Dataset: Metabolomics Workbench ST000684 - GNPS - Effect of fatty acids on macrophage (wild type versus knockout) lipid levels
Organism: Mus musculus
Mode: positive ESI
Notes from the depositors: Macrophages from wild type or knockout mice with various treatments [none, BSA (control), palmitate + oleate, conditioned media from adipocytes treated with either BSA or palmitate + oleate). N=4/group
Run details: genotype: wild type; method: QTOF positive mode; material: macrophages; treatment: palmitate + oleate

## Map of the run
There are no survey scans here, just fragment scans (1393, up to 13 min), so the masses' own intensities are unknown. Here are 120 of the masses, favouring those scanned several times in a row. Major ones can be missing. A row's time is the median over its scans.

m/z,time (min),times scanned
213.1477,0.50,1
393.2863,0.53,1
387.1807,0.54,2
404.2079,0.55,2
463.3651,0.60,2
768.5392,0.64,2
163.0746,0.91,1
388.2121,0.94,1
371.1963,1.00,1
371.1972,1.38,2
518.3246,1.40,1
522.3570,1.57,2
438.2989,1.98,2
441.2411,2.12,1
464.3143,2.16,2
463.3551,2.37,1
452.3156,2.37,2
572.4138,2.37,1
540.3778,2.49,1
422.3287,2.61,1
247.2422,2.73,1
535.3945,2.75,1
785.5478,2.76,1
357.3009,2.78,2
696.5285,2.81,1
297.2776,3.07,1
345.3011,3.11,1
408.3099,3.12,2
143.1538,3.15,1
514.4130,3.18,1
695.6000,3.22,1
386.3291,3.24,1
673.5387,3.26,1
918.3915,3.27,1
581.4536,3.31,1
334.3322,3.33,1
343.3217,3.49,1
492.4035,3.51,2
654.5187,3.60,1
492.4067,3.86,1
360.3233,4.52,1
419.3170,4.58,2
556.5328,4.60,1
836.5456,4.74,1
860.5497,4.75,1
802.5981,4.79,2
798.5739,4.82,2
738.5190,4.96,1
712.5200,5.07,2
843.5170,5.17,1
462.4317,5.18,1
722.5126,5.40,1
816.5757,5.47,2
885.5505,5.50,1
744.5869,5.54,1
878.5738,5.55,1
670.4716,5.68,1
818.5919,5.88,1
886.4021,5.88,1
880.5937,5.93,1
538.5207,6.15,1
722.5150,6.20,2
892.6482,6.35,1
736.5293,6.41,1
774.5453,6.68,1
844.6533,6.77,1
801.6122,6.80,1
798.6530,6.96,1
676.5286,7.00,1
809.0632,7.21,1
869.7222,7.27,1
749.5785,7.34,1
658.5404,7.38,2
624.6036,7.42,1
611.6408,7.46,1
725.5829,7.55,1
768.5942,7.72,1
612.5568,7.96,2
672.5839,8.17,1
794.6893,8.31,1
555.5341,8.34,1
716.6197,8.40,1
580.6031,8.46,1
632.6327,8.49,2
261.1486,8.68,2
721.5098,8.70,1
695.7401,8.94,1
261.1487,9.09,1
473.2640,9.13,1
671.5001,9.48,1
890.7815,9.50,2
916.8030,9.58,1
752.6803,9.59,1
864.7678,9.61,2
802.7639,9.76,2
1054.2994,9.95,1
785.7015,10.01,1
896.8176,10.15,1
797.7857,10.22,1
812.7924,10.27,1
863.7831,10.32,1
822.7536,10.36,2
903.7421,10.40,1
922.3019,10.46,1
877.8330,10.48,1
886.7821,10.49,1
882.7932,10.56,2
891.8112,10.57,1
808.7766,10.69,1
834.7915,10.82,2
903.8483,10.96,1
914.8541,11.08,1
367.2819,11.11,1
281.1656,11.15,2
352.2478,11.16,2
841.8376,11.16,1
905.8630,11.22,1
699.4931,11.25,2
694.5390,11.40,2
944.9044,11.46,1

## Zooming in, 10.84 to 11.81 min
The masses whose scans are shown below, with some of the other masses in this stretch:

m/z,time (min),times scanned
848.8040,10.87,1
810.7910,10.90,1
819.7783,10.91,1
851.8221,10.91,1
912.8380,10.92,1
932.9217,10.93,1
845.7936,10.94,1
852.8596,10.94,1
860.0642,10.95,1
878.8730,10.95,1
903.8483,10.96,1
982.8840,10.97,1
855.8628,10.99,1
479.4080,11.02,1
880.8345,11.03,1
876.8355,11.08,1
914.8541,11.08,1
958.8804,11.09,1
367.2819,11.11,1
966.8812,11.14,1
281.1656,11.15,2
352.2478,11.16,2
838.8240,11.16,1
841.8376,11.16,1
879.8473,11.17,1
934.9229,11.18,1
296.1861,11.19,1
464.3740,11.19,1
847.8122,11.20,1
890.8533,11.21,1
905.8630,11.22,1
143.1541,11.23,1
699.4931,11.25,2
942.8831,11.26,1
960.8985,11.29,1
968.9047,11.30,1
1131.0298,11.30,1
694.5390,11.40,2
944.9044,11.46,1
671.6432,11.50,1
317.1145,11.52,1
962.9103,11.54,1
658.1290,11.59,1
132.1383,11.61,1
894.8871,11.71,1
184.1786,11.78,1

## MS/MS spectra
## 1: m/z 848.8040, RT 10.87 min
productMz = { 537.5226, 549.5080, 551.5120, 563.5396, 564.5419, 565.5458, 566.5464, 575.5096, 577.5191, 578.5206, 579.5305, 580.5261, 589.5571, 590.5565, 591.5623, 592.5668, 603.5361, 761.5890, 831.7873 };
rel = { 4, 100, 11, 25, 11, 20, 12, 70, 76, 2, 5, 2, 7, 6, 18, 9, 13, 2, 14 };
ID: Tentative composition C54H106NO5+.
Fragment ions: 592.5668 C38H74NO3+ | 589.5571 C39H73O3+ | 577.5191 C37H69O4+ | 563.5396 C37H71O3+ | 537.5226 C35H69O3+

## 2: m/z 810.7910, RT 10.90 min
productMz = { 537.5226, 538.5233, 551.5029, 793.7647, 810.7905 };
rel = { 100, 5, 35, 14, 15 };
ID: Tentative composition C51H104NO5+.
Fragment ions: 810.7905 precursor | 793.7647 C51H101O5+ (NH3 lost) | 537.5226 C35H69O3+

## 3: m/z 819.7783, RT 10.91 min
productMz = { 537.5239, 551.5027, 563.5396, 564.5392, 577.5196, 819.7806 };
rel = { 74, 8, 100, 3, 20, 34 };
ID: Likely formula C53H102O5 ([M+H]+, ion C53H103O5+). Likely class: Glycerolipids.
Fragment ions: 819.7806 precursor | 577.5196 C37H69O4+ | 563.5396 C37H71O3+ | 551.5027 C35H67O4+ | 537.5239 C35H69O3+

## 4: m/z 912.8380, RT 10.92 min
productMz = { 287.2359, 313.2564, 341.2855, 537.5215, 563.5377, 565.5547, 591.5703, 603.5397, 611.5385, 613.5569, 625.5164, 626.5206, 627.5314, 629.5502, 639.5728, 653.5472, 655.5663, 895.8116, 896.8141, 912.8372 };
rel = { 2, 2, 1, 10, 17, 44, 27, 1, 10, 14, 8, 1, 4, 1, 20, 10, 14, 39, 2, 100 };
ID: Likely formula C59H106O5 ([M+NH4]+, ion C59H110NO5+). Likely class: Glycerolipids.
Fragment ions: 912.8372 precursor | 895.8116 C59H107O5+ (NH3 lost) | 655.5663 C43H75O4+ | 639.5728 C43H75O3+ | 627.5314 C41H71O4+ | 613.5569 C41H73O3+ | 611.5385 C41H71O3+ | 591.5703 C39H75O3+ | 565.5547 C37H73O3+ | 563.5377 C37H71O3+ | 537.5215 C35H69O3+

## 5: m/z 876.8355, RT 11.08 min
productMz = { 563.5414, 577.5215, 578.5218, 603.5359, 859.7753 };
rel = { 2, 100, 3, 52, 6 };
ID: Likely formula C56H106O5 ([M+NH4]+, ion C56H110NO5+).
Fragment ions: 577.5215 C37H69O4+

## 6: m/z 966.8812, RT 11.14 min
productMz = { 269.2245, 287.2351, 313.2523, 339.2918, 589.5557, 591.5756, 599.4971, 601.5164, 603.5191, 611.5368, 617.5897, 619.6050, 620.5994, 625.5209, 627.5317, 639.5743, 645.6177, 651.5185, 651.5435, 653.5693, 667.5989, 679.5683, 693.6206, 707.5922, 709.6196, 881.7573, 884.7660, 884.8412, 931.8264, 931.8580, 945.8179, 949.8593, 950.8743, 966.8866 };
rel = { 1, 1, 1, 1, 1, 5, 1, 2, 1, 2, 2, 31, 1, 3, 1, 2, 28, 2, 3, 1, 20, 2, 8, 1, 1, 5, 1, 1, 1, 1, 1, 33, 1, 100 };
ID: Tentative composition C63H116NO5+. This ion alone may not settle the call.
Fragment ions: 966.8866 precursor | 949.8593 C63H113O5+ (NH3 lost) | 693.6206 C47H81O3+ | 667.5989 C45H79O3+ | 645.6177 C43H81O3+ | 639.5743 C43H75O3+ | 625.5209 C41H69O4+ | 611.5368 C41H71O3+ | 601.5164 C39H69O4+ | 591.5756 C42H73N+• | 313.2523 C22H33O+

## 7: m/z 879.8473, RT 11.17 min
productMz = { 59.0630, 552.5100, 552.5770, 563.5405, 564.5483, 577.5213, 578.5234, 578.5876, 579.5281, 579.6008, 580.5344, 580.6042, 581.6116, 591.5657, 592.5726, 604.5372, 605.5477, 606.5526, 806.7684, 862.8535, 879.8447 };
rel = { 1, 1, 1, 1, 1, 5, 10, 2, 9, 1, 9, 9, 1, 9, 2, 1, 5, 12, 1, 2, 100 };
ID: Ion formula C55H111N2O5+; adduct and structure open. This ion alone may not settle the call.

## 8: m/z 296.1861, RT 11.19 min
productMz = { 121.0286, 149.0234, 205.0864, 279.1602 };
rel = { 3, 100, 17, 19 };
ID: Likely Dibutyl phthalate, CCCCOC(=O)c1ccccc1C(=O)OCCCC or a close isomer (C16H22O4, [M+NH4]+).
Candidates for C16H22O4 [M+NH4]+, with the chance of each: Dibutyl phthalate, CCCCOC(=O)c1ccccc1C(=O)OCCCC: 45% | Diisobutyl phthalate, CC(C)COC(=O)c1ccccc1C(=O)OCC(C)C: 3% | none of these: 52%
Fragment ions: 279.1602 C16H23O4+ (NH3 lost) | 149.0234 C8H5O3+

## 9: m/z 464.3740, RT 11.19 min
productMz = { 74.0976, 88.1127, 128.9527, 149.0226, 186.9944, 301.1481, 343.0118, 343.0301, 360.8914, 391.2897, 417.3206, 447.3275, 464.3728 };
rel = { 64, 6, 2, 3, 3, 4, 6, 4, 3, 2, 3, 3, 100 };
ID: Tentative composition C28H50NO4+. A better scan would help confirm this.

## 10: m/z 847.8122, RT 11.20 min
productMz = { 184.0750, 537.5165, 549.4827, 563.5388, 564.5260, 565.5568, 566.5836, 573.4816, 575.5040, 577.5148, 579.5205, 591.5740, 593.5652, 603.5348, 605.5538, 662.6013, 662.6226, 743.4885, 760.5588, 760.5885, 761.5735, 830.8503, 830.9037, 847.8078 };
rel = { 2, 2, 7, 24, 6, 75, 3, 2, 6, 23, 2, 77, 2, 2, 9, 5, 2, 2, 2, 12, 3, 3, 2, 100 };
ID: Likely formula C55H106O5 ([M+H]+, ion C55H107O5+). A better scan would help confirm this.
Fragment ions: 847.8078 precursor | 605.5538 C39H73O4+ | 591.5740 C39H75O3+ | 565.5568 C37H73O3+ | 563.5388 C37H71O3+

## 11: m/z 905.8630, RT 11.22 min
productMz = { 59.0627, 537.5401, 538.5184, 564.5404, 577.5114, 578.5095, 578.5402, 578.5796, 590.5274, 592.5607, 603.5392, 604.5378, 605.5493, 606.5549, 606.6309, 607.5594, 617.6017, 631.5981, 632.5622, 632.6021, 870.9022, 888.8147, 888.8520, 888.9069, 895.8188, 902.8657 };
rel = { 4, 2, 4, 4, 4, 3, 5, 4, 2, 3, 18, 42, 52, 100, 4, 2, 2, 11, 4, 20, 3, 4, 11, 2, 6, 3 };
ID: Tentative composition C57H113N2O5+. This ion alone may not settle the call.
Fragment ions: 605.5493 C39H73O4+ | 538.5184 C34H68NO3+

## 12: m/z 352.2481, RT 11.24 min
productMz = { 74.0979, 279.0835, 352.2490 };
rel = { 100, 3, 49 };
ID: Ion formula C20H34NO4+; adduct and structure open. A better scan would help confirm this.

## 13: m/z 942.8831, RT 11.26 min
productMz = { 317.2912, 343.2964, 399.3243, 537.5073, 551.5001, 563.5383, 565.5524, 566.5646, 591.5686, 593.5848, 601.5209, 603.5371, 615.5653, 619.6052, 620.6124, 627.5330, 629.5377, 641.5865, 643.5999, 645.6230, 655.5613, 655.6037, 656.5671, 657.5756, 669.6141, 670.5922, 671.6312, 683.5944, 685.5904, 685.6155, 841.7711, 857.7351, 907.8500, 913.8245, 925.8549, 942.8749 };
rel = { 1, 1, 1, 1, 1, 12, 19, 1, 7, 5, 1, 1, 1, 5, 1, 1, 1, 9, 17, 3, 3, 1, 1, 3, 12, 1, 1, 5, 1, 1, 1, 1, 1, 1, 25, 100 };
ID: Precursor loses NH3 to 925.8549. Formula: undetermined. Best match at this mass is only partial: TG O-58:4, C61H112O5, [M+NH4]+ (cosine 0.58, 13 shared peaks). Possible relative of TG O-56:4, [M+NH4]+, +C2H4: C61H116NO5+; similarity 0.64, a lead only.

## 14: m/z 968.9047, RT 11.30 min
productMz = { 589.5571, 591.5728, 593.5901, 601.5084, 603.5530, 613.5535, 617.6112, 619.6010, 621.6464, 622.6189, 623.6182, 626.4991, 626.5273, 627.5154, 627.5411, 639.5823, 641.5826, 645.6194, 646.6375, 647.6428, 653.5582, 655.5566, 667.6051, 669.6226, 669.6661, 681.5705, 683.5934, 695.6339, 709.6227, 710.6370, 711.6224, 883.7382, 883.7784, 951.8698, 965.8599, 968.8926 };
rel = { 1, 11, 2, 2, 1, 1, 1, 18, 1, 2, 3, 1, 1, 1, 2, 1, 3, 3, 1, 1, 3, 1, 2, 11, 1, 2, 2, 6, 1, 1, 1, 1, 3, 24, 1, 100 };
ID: Tentative composition C63H118NO5+. This ion alone may not settle the call.
Fragment ions: 968.8926 precursor | 951.8698 C63H115O5+ (NH3 lost) | 695.6339 C47H83O3+ | 683.5934 C45H79O4+ | 667.6051 C45H79O3+ | 645.6194 C43H81O3+ | 641.5826 C43H77O3+ | 619.6010 C41H79O3+ | 613.5535 C41H73O3+ | 591.5728 C39H75O3+

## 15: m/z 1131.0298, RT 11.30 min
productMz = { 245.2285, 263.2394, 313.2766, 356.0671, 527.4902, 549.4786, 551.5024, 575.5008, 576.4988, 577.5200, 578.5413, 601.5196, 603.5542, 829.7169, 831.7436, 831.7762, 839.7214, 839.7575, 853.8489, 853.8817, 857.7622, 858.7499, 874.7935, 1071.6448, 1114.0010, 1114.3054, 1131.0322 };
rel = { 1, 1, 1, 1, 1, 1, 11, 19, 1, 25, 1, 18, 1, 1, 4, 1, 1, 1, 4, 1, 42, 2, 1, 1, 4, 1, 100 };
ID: Likely formula C71H132O8 ([M+NH4]+, ion C71H136NO8+).

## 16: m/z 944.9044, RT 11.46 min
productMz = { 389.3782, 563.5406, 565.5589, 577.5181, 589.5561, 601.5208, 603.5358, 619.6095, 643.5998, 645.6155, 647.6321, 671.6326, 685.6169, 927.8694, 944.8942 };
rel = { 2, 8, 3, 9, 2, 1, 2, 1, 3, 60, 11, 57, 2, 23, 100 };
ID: Tentative composition C61H118NO5+.
Fragment ions: 944.8942 precursor | 927.8694 C61H115O5+ (NH3 lost) | 671.6326 C45H83O3+ | 647.6321 C43H83O3+ | 645.6155 C43H81O3+ | 643.5998 C43H79O3+ | 577.5181 C37H69O4+ | 565.5589 C37H73O3+ | 563.5406 C37H71O3+

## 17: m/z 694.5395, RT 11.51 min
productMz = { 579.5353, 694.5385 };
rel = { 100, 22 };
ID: Tentative composition C37H77NO8P+. This ion alone may not settle the call.

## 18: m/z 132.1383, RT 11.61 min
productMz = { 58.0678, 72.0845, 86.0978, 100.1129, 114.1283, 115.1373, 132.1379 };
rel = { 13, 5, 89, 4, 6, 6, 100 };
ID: Tentative composition C7H18NO+. This spectrum alone may not be enough to confirm it.

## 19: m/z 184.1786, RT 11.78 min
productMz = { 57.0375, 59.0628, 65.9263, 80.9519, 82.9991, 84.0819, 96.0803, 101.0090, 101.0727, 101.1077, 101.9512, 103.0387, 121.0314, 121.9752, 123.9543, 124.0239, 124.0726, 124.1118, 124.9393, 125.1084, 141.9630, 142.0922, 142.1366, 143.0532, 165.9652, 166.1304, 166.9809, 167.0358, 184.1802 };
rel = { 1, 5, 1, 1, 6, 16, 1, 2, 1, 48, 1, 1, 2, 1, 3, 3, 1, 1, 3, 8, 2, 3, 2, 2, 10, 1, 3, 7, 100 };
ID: Tentative composition C10H22N3+.
Fragment ions: 184.1802 precursor | 125.1084 C7H13N2+ (C3H9N lost) | 101.1077 C5H13N2+ (C5H9N lost)

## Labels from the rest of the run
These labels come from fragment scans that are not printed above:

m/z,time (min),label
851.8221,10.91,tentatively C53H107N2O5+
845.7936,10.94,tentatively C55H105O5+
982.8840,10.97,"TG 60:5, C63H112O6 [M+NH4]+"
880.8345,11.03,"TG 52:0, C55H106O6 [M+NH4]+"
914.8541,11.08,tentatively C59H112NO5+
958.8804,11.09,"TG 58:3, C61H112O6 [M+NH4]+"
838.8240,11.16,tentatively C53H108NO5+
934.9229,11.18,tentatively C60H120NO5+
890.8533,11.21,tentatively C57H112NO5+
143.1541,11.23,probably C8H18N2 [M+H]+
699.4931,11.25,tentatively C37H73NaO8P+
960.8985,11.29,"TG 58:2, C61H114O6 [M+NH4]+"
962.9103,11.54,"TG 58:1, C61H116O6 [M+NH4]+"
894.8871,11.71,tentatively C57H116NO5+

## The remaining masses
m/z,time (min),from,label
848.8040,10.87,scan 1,tentatively C54H106NO5+
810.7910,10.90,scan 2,tentatively C51H104NO5+
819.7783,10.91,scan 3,probably C53H102O5 [M+H]+
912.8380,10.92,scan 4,probably C59H106O5 [M+NH4]+
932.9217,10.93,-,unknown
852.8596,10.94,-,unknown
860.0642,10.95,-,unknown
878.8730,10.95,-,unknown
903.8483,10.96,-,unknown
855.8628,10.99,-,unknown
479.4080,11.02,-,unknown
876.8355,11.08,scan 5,probably C56H106O5 [M+NH4]+
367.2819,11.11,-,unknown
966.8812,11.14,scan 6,tentatively C63H116NO5+
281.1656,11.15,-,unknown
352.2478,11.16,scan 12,probably C20H34NO4+
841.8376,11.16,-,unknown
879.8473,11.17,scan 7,probably C55H111N2O5+
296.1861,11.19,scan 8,"likely Dibutyl phthalate or an isomer, C16H22O4 [M+NH4]+, usually a lab contaminant"
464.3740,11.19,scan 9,tentatively C28H50NO4+
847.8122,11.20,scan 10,probably C55H106O5 [M+H]+
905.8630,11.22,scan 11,tentatively C57H113N2O5+
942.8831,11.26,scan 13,unknown
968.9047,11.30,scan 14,tentatively C63H118NO5+
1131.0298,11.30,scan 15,probably C71H132O8 [M+NH4]+
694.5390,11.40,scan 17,tentatively C37H77NO8P+
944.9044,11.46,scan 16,tentatively C61H118NO5+
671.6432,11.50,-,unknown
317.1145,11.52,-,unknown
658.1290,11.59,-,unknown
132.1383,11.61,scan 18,tentatively C7H18NO+
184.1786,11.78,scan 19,tentatively C10H22N3+